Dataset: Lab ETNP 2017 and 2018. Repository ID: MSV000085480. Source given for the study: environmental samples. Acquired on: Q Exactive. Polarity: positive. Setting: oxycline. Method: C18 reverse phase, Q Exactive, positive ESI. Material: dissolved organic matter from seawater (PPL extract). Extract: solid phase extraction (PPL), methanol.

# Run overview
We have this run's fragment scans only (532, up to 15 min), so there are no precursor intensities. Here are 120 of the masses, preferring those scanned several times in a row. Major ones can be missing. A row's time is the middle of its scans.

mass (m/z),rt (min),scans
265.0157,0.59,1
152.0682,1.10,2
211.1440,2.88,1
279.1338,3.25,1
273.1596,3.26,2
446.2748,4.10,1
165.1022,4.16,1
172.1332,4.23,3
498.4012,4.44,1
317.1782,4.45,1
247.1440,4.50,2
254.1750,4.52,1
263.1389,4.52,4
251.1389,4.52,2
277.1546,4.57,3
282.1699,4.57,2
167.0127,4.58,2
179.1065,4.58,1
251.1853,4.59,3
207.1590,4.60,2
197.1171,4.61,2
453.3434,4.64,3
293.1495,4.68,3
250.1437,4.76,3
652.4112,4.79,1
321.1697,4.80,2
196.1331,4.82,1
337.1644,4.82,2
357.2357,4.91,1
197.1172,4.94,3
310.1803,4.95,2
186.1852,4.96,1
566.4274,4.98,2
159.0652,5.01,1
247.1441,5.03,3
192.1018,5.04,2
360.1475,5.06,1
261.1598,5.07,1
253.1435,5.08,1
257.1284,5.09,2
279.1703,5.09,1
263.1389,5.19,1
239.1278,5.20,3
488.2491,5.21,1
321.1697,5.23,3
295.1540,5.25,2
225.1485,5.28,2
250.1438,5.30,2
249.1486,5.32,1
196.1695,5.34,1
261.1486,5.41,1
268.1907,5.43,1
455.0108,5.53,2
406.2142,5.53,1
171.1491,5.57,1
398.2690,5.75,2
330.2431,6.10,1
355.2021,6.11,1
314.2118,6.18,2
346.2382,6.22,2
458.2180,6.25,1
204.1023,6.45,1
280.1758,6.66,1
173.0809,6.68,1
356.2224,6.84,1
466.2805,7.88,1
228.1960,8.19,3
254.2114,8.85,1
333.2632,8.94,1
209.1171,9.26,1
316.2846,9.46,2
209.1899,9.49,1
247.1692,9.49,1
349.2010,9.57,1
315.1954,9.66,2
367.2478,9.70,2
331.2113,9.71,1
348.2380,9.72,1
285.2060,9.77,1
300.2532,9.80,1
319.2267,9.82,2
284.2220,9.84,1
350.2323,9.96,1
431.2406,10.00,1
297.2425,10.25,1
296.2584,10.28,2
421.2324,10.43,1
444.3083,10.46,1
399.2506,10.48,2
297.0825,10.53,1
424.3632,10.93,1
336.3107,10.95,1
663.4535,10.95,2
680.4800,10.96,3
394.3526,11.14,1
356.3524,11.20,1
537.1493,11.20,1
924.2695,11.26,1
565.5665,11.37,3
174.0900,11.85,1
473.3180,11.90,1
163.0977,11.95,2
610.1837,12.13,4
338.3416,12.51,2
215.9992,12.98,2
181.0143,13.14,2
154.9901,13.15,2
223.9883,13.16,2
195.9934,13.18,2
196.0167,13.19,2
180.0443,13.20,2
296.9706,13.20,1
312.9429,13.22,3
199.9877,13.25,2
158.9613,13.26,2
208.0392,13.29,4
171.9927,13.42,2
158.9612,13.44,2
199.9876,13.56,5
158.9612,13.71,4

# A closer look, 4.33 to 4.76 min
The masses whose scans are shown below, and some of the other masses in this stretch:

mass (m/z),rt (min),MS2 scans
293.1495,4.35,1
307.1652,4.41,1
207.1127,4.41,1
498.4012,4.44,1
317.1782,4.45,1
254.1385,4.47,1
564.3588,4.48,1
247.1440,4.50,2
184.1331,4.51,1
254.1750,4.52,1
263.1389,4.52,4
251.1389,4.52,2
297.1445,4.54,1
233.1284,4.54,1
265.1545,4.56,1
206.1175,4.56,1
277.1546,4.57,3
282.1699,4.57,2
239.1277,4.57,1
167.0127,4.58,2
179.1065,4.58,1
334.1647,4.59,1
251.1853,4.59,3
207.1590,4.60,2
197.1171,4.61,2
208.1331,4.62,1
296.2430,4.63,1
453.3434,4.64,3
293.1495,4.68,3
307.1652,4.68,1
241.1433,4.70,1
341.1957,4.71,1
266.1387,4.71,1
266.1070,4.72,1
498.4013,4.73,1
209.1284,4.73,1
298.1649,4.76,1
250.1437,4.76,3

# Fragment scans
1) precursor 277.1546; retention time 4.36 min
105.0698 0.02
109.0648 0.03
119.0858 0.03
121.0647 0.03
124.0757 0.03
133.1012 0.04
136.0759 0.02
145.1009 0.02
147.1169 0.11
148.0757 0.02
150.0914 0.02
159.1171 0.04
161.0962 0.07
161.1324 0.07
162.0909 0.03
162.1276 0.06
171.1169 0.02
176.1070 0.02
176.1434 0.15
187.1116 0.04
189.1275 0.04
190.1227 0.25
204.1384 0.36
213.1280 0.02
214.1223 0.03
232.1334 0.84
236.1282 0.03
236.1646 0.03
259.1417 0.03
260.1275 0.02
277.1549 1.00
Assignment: The ion is C15H21N2O3+.
Fragment ions: 277.1549: C15H21N2O3+ (precursor); 232.1334: C14H18NO2+ loss of CH3NO; 204.1384: C13H18NO+ loss of C2H3NO2; 190.1227: C12H16NO+ loss of C3H5NO2; 189.1275: C13H17O+ loss of C2H4N2O2; 187.1116: C13H15O+ loss of C2H6N2O2; 176.1434: C12H18N+; 162.1276: C11H16N+; 161.1324: C12H17+; 161.0962: C11H13O+; 159.1171: C12H15+; 147.1169: C11H15+; 133.1012: C10H13+

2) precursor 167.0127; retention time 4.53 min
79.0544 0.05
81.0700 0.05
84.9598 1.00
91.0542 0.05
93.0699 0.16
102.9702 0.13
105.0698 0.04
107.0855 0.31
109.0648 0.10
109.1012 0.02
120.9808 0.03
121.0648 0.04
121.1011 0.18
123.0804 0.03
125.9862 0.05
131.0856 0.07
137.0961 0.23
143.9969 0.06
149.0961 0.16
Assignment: Reads as inorganic or metal-containing ion. A better scan would help confirm this.

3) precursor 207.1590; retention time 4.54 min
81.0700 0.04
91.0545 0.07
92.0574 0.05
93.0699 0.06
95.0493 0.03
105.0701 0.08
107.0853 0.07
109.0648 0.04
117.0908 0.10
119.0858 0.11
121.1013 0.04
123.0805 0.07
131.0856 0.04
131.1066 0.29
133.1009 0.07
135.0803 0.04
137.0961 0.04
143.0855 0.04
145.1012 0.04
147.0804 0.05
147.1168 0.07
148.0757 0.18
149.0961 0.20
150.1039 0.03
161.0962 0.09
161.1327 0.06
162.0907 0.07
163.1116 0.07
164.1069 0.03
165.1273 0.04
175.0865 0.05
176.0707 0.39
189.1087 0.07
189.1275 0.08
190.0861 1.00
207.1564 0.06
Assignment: Best ion formula, uncertain: C10H23O4+. Some main peaks are unassigned, so the spectrum may be mixed.

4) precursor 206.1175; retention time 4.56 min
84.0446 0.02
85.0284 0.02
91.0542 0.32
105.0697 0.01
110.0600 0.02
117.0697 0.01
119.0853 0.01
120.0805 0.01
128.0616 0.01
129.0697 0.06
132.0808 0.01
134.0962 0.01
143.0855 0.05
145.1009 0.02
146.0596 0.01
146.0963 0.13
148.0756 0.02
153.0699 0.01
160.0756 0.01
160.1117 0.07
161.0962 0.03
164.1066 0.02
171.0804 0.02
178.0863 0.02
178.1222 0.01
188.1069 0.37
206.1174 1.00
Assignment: The ion is C12H16NO2+.
Fragment ions: 206.1174: C12H16NO2+ (precursor); 188.1069: C12H14NO+ loss of H2O; 178.0863: C10H12NO2+ loss of C2H4; 171.0804: C12H11O+ loss of H2O + NH3; 164.1066: C10H14NO+ loss of C2H2O; 161.0962: C11H13O+ loss of CH3NO; 160.1117: C11H14N+ loss of CH2O2; 148.0756: C9H10NO+ loss of C3H6O; 146.0963: C10H12N+ loss of C2H4O2; 145.1009: C11H13+ loss of CH3NO2; 143.0855: C11H11+ loss of CH5NO2; 129.0697: C10H9+ loss of C2H7NO2; 110.0600: C6H8NO+ loss of C6H8O; 91.0542: C7H7+; 85.0284: C4H5O2+; 84.0446: C4H6NO+

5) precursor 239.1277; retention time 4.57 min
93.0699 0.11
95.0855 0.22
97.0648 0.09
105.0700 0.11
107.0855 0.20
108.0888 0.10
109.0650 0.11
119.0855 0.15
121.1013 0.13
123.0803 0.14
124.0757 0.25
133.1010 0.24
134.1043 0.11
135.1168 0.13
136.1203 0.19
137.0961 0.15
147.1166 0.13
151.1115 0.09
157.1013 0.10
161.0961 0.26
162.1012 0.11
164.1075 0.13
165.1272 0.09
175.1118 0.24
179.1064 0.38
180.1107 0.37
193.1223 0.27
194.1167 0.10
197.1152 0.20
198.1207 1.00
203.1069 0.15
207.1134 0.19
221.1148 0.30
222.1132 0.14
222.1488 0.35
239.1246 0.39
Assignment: C13H19O4+; most likely C13H18O4 as [M+H]+. No structure assigned.

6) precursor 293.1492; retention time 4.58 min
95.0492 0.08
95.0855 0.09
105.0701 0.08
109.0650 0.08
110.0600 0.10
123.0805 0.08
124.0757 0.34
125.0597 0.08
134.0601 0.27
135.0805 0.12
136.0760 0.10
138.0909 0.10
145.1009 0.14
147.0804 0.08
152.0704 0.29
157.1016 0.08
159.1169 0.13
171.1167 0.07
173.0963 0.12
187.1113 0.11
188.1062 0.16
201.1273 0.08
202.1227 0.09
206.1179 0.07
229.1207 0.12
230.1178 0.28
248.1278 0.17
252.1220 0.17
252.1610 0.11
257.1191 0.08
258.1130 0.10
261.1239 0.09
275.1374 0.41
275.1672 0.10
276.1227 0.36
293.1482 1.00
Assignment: The ion is C15H21N2O4+. A better scan would help confirm this.
Fragment ions: 293.1482: C15H21N2O4+ (precursor); 276.1227: C15H18NO4+ loss of NH3; 261.1239: C14H17N2O3+ loss of CH4O; 258.1130: C15H16NO3+ loss of H2O + NH3; 248.1278: C14H18NO3+ loss of CH3NO; 230.1178: C14H16NO2+ loss of CH5NO2; 206.1179: C12H16NO2+ loss of C3H5NO2; 202.1227: C13H16NO+ loss of C2H5NO3; 201.1273: C14H17O+ loss of CH4N2O3; 188.1062: C12H14NO+; 187.1113: C13H15O+; 173.0963: C12H13O+; 171.1167: C13H15+; 159.1169: C12H15+; 157.1016: C12H13+; 152.0704: C8H10NO2+; 147.0804: C10H11O+; 145.1009: C11H13+; 138.0909: C8H12NO+; 136.0760: C8H10NO+; 135.0805: C9H11O+; 134.0601: C8H8NO+; 125.0597: C7H9O2+; 124.0757: C7H10NO+; 123.0805: C8H11O+; 110.0600: C6H8NO+; 109.0650: C7H9O+; 105.0701: C8H9+; 95.0855: C7H11+; 95.0492: C6H7O+

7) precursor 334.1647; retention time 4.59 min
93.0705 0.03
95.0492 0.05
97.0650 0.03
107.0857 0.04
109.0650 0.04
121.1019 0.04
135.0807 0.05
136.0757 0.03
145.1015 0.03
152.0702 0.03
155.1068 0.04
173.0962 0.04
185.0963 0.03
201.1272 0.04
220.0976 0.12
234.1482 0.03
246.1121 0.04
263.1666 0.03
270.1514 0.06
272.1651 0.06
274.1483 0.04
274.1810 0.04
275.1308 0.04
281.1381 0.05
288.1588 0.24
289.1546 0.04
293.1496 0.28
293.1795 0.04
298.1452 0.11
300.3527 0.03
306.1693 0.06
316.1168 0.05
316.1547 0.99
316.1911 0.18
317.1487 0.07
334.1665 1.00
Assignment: C18H24NO5+; most likely C18H23NO5 as [M+H]+. No structure assigned.
Fragment ions: 334.1665: C18H24NO5+ (precursor); 316.1547: C18H22NO4+ loss of H2O; 306.1693: C17H24NO4+ loss of CO; 288.1588: C17H22NO3+ loss of CH2O2; 281.1381: C15H21O5+ loss of C3H3N; 272.1651: C17H22NO2+ loss of CH2O3; 220.0976: C12H14NO3+; 135.0807: C9H11O+; 121.1019: C9H13+; 107.0857: C8H11+; 95.0492: C6H7O+

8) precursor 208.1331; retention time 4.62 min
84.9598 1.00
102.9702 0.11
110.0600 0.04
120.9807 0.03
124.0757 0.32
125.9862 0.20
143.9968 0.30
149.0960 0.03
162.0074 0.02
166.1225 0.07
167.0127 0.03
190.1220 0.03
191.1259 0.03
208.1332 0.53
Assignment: Best ion formula, uncertain: C12H18NO2+. Some main peaks are unassigned, so the spectrum may be mixed.

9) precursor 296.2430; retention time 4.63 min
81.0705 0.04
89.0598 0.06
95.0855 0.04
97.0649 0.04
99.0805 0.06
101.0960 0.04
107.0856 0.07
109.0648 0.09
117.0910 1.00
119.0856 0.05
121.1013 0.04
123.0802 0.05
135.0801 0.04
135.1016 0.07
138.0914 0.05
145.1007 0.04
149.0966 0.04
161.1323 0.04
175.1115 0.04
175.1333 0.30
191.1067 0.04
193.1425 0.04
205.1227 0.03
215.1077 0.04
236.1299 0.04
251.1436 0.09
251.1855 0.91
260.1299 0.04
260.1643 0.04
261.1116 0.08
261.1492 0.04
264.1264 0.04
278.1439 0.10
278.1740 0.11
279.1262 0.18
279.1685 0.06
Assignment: Tentatively CCOCC(C)OCC(C)OCC(C)OCC(C)O (C14H30O5, [M+NH4]+). Class: Organooxygen compounds.
Fragment ions: 251.1855: C12H27O5+ loss of C2H7N; 193.1425: C9H21O4+; 145.1007: C11H13+; 135.1016: C6H15O3+; 123.0802: C8H11O+; 121.1013: C9H13+; 119.0856: C9H11+; 117.0910: C6H13O2+; 109.0648: C7H9O+; 107.0856: C8H11+; 101.0960: C6H13O+; 99.0805: C6H11O+; 97.0649: C6H9O+; 95.0855: C7H11+; 89.0598: C4H9O2+
Possible structures for C14H30O5 [M+NH4]+ (probability): CCOCC(C)OCC(C)OCC(C)OCC(C)O 0.57; 2-[2-[2-(2-ethoxypropoxy)propoxy]propoxy]propan-1-ol, CCOC(C)COC(C)COC(C)COC(C)CO 0.06; none of these 0.37

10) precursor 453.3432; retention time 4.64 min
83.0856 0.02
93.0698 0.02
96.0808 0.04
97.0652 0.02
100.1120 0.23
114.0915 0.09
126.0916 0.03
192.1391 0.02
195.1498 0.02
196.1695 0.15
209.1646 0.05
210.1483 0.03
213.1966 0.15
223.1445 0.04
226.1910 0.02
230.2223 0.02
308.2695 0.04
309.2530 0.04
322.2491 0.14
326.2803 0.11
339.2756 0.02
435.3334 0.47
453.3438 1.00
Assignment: C24H45N4O4+; most likely C24H44N4O4 as [M+H]+. No structure assigned.
Fragment ions: 453.3438: C24H45N4O4+ (precursor); 435.3334: C24H43N4O3+ loss of H2O; 339.2756: C18H35N4O2+; 326.2803: C18H36N3O2+; 322.2491: C18H32N3O2+; 309.2530: C18H33N2O2+; 308.2695: C18H34N3O+; 223.1445: C12H19N2O2+; 213.1966: C12H25N2O+; 210.1483: C12H20NO2+; 209.1646: C12H21N2O+; 196.1695: C12H22NO+; 195.1498: C11H19N2O+; 192.1391: C12H18NO+; 126.0916: C7H12NO+; 114.0915: C6H12NO+; 100.1120: C6H14N+; 96.0808: C6H10N+; 93.0698: C7H9+; 83.0856: C6H11+
Possible structures for C24H44N4O4 [M+H]+ (probability): O=C1CCCCCNC(=O)CCCCCNC(=O)CCCCC(=O)NCCCCCCN1 (in silico) 0.09; O=C1CCCCC(=O)NCCCCCCNC(=O)CCCCC(=O)NCCCCCCN1 0.08; O=C1CCCCCNC(=O)CCCCCNC(=O)CCCCCNC(=O)CCCCCN1 0.06; none of these 0.77

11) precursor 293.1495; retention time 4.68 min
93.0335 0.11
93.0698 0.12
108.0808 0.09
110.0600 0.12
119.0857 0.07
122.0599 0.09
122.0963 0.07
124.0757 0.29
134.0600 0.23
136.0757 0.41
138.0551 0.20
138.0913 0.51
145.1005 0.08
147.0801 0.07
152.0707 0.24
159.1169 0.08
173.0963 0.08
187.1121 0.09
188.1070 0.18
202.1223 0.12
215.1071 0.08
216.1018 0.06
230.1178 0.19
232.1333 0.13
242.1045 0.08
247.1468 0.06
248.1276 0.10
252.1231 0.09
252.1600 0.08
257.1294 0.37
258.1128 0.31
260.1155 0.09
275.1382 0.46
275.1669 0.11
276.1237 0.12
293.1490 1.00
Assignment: The ion is C15H21N2O4+.
Fragment ions: 293.1490: C15H21N2O4+ (precursor); 276.1237: C15H18NO4+ loss of NH3; 275.1382: C15H19N2O3+ loss of H2O; 258.1128: C15H16NO3+ loss of H2O + NH3; 257.1294: C15H17N2O2+ loss of 2 H2O; 252.1231: C13H18NO4+ loss of C2H3N; 248.1276: C14H18NO3+ loss of CH3NO; 242.1045: C14H14N2O2+•; 232.1333: C14H18NO2+ loss of CH3NO2; 230.1178: C14H16NO2+ loss of CH5NO2; 216.1018: C13H14NO2+ loss of C2H7NO2; 215.1071: C14H15O2+ loss of CH6N2O2; 202.1223: C13H16NO+ loss of C2H5NO3; 188.1070: C12H14NO+; 187.1121: C13H15O+; 173.0963: C12H13O+; 159.1169: C12H15+; 152.0707: C8H10NO2+; 147.0801: C10H11O+; 145.1005: C11H13+; 138.0913: C8H12NO+; 138.0551: C7H8NO2+; 136.0757: C8H10NO+; 134.0600: C8H8NO+; 124.0757: C7H10NO+; 122.0963: C8H12N+; 122.0599: C7H8NO+; 119.0857: C9H11+; 110.0600: C6H8NO+; 108.0808: C7H10N+; 93.0698: C7H9+; 93.0335: C6H5O+

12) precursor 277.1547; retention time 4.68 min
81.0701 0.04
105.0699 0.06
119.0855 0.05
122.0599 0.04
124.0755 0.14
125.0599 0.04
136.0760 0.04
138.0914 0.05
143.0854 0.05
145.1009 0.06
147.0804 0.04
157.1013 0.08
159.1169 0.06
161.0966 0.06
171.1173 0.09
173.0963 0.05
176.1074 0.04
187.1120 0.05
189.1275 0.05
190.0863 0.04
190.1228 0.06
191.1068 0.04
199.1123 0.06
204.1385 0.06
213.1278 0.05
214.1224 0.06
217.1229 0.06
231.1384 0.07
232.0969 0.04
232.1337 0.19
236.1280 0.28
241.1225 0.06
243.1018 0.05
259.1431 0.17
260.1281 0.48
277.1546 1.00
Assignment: Best ion formula, uncertain: C15H21N2O3+.
Fragment ions: 277.1546: C15H21N2O3+ (precursor); 260.1281: C15H18NO3+ loss of NH3; 236.1280: C13H18NO3+ loss of C2H3N; 232.1337: C14H18NO2+ loss of CH3NO; 232.0969: C13H14NO3+ loss of C2H7N; 217.1229: C14H17O2+ loss of CH4N2O; 214.1224: C14H16NO+ loss of CH5NO2; 204.1385: C13H18NO+ loss of C2H3NO2; 199.1123: C14H15O+ loss of CH6N2O2; 191.1068: C12H15O2+ loss of C3H6N2O; 190.1228: C12H16NO+ loss of C3H5NO2; 190.0863: C11H12NO2+ loss of C4H9NO; 189.1275: C13H17O+ loss of C2H4N2O2; 187.1120: C13H15O+ loss of C2H6N2O2; 176.1074: C11H14NO+; 173.0963: C12H13O+; 171.1173: C13H15+; 161.0966: C11H13O+; 159.1169: C12H15+; 157.1013: C12H13+; 147.0804: C10H11O+; 145.1009: C11H13+; 143.0854: C11H11+; 138.0914: C8H12NO+; 136.0760: C8H10NO+; 125.0599: C7H9O2+; 124.0755: C7H10NO+; 122.0599: C7H8NO+; 119.0855: C9H11+; 105.0699: C8H9+; 81.0701: C6H9+

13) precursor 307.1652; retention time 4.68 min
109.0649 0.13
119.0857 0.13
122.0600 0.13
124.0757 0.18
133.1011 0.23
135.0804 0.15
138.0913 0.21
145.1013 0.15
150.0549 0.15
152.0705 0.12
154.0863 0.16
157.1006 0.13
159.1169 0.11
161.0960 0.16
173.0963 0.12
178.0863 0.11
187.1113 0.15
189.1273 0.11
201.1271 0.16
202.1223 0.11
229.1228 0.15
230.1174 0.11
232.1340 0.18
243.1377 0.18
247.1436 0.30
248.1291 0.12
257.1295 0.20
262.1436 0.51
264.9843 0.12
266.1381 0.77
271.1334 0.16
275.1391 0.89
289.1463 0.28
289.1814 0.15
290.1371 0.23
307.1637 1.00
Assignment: The ion is C16H23N2O4+.
Fragment ions: 307.1637: C16H23N2O4+ (precursor); 275.1391: C15H19N2O3+ loss of CH4O; 266.1381: C14H20NO4+ loss of C2H3N; 262.1436: C15H20NO3+ loss of CH3NO; 257.1295: C15H17N2O2+; 248.1291: C14H18NO3+ loss of C2H5NO; 247.1436: C14H19N2O2+ loss of C2H4O2; 232.1340: C14H18NO2+ loss of C2H5NO2; 230.1174: C14H16NO2+ loss of C2H7NO2; 229.1228: C15H17O2+ loss of CH6N2O2; 202.1223: C13H16NO+; 201.1271: C14H17O+; 189.1273: C13H17O+; 187.1113: C13H15O+; 178.0863: C10H12NO2+; 173.0963: C12H13O+; 161.0960: C11H13O+; 159.1169: C12H15+; 157.1006: C12H13+; 154.0863: C8H12NO2+; 152.0705: C8H10NO2+; 150.0549: C8H8NO2+; 145.1013: C11H13+; 138.0913: C8H12NO+; 135.0804: C9H11O+; 133.1011: C10H13+; 124.0757: C7H10NO+; 122.0600: C7H8NO+; 119.0857: C9H11+; 109.0649: C7H9O+

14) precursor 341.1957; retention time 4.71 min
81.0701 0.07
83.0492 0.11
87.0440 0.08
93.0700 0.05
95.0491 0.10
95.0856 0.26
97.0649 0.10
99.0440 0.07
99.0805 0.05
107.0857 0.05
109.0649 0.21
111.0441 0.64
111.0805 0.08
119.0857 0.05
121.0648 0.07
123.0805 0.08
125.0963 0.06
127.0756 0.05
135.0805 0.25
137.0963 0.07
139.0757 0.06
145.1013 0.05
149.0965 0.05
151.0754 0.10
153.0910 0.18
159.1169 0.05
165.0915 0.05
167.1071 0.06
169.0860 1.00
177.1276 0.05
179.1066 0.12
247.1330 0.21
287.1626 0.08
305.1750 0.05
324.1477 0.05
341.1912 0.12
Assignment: C18H29O6+; most likely C18H28O6 as [M+H]+. No structure assigned.
Fragment ions: 305.1750: C18H25O4+ loss of 2 H2O; 247.1330: C15H19O3+; 179.1066: C11H15O2+; 177.1276: C12H17O+; 169.0860: C9H13O3+; 167.1071: C10H15O2+; 165.0915: C10H13O2+; 159.1169: C12H15+; 153.0910: C9H13O2+; 151.0754: C9H11O2+; 149.0965: C10H13O+; 145.1013: C11H13+; 139.0757: C8H11O2+; 137.0963: C9H13O+; 135.0805: C9H11O+; 127.0756: C7H11O2+; 125.0963: C8H13O+; 123.0805: C8H11O+; 121.0648: C8H9O+; 119.0857: C9H11+; 111.0805: C7H11O+; 111.0441: C6H7O2+; 109.0649: C7H9O+; 107.0857: C8H11+; 99.0805: C6H11O+; 99.0440: C5H7O2+; 97.0649: C6H9O+; 95.0856: C7H11+; 95.0491: C6H7O+; 93.0700: C7H9+; 87.0440: C4H7O2+; 83.0492: C5H7O+; 81.0701: C6H9+

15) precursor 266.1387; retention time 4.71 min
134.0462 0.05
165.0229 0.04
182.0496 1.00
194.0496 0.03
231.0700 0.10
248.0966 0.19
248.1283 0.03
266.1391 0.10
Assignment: The ion is C14H20NO4+. A better scan would help confirm this. Some main peaks are unassigned, so the spectrum may be mixed.

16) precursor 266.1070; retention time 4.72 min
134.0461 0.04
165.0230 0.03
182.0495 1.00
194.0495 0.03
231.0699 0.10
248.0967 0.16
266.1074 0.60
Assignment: Likely CSc1nc(NCC=C(C)CO)c2[nH]cnc2n1 (C11H15N5OS, [M+H]+).
Fragment ions: 266.1074: C11H16N5OS+ (precursor); 248.0967: C11H14N5S+ loss of H2O; 231.0699: C11H11N4S+ loss of H2O + NH3; 182.0495: C6H8N5S+ (*Nc1nc(SC)nc2nc[nH]c12); 134.0461: C5H4N5+
Possible structures for C11H15N5OS [M+H]+ (probability): CSc1nc(NCC=C(C)CO)c2[nH]cnc2n1 0.80; none of these 0.20

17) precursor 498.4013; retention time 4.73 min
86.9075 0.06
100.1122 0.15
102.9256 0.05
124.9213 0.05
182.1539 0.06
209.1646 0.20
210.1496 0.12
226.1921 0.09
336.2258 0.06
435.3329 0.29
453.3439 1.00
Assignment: Mass differences fit C2H7N to 453.3439. Small ions: 100.1122 C6H14N+.

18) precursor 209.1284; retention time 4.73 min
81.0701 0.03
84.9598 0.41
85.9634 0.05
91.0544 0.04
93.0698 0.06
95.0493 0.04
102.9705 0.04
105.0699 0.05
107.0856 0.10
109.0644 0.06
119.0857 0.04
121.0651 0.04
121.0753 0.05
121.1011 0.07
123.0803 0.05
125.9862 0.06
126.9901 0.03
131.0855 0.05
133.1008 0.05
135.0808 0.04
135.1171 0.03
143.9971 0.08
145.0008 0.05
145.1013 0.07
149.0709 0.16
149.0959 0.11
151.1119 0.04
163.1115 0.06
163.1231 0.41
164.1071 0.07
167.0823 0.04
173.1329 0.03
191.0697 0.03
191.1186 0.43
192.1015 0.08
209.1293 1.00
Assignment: The ion is C11H17N2O2+.
Fragment ions: 209.1293: C11H17N2O2+ (precursor); 192.1015: C11H14NO2+ loss of NH3; 191.1186: C11H15N2O+ loss of H2O; 167.0823: C8H11N2O2+ loss of C3H6; 164.1071: C10H14NO+ loss of CH3NO; 163.1231: C10H15N2+ loss of CH2O2; 151.1119: C10H15O+ loss of CH2N2O; 149.0959: C10H13O+ loss of CH4N2O; 149.0709: C8H9N2O+ loss of C3H8O; 135.1171: C10H15+ loss of CH2N2O2; 135.0808: C9H11O+ loss of C2H6N2O; 133.1008: C10H13+ loss of CH4N2O2; 131.0855: C10H11+ loss of CH6N2O2; 123.0803: C8H11O+ loss of C3H6N2O; 121.1011: C9H13+ loss of C2H4N2O2; 121.0753: C7H9N2+ loss of C4H8O2; 121.0651: C8H9O+ loss of C3H8N2O; 119.0857: C9H11+ loss of C2H6N2O2; 109.0644: C7H9O+; 107.0856: C8H11+; 105.0699: C8H9+; 95.0493: C6H7O+; 93.0698: C7H9+; 91.0544: C7H7+; 81.0701: C6H9+

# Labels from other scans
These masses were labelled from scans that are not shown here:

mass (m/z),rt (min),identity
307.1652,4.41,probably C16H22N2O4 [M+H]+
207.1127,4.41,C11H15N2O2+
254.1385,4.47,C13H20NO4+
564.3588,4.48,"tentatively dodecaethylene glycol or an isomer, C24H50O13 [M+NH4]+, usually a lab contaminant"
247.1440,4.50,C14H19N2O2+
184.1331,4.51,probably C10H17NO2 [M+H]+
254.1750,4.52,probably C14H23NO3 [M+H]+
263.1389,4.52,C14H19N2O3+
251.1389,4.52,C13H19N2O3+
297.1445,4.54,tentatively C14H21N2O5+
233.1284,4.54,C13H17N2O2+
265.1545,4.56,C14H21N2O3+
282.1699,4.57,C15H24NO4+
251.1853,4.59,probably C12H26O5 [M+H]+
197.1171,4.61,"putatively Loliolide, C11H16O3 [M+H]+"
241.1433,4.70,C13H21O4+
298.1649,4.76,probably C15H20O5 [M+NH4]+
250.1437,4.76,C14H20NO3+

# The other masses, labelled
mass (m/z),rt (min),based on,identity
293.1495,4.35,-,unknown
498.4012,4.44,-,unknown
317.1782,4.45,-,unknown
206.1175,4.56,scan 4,C12H16NO2+
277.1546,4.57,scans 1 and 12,C15H21N2O3+
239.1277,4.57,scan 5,probably C13H18O4 [M+H]+
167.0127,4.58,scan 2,probably an inorganic or metal-containing ion
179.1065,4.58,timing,probably [M+H-H2O]+ of the molecule that gives 197.1171 (putatively Loliolide)
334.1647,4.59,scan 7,probably C18H23NO5 [M+H]+
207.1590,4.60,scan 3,tentatively C10H23O4+ (the spectrum may be mixed)
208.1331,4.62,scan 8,tentatively C12H18NO2+ (the spectrum may be mixed)
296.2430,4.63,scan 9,"tentatively CCOCC(C)OCC(C)OCC(C)OCC(C)O, C14H30O5 [M+NH4]+, usually a lab contaminant"
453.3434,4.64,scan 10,probably C24H44N4O4 [M+H]+
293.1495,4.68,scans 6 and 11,probably C15H21N2O4+
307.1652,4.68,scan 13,C16H23N2O4+
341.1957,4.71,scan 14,probably C18H28O6 [M+H]+
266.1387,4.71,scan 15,probably C14H20NO4+ (the spectrum may be mixed)
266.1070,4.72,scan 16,"likely CSc1nc(NCC=C(C)CO)c2[nH]cnc2n1, C11H15N5OS [M+H]+"
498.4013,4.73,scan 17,unknown
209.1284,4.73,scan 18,C11H17N2O2+

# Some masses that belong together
- At 4.61 min, 2 masses probably come from one molecule, putatively Loliolide (C11H16O3): 197.1171 [M+H]+ and 179.1065 [M+H-H2O]+.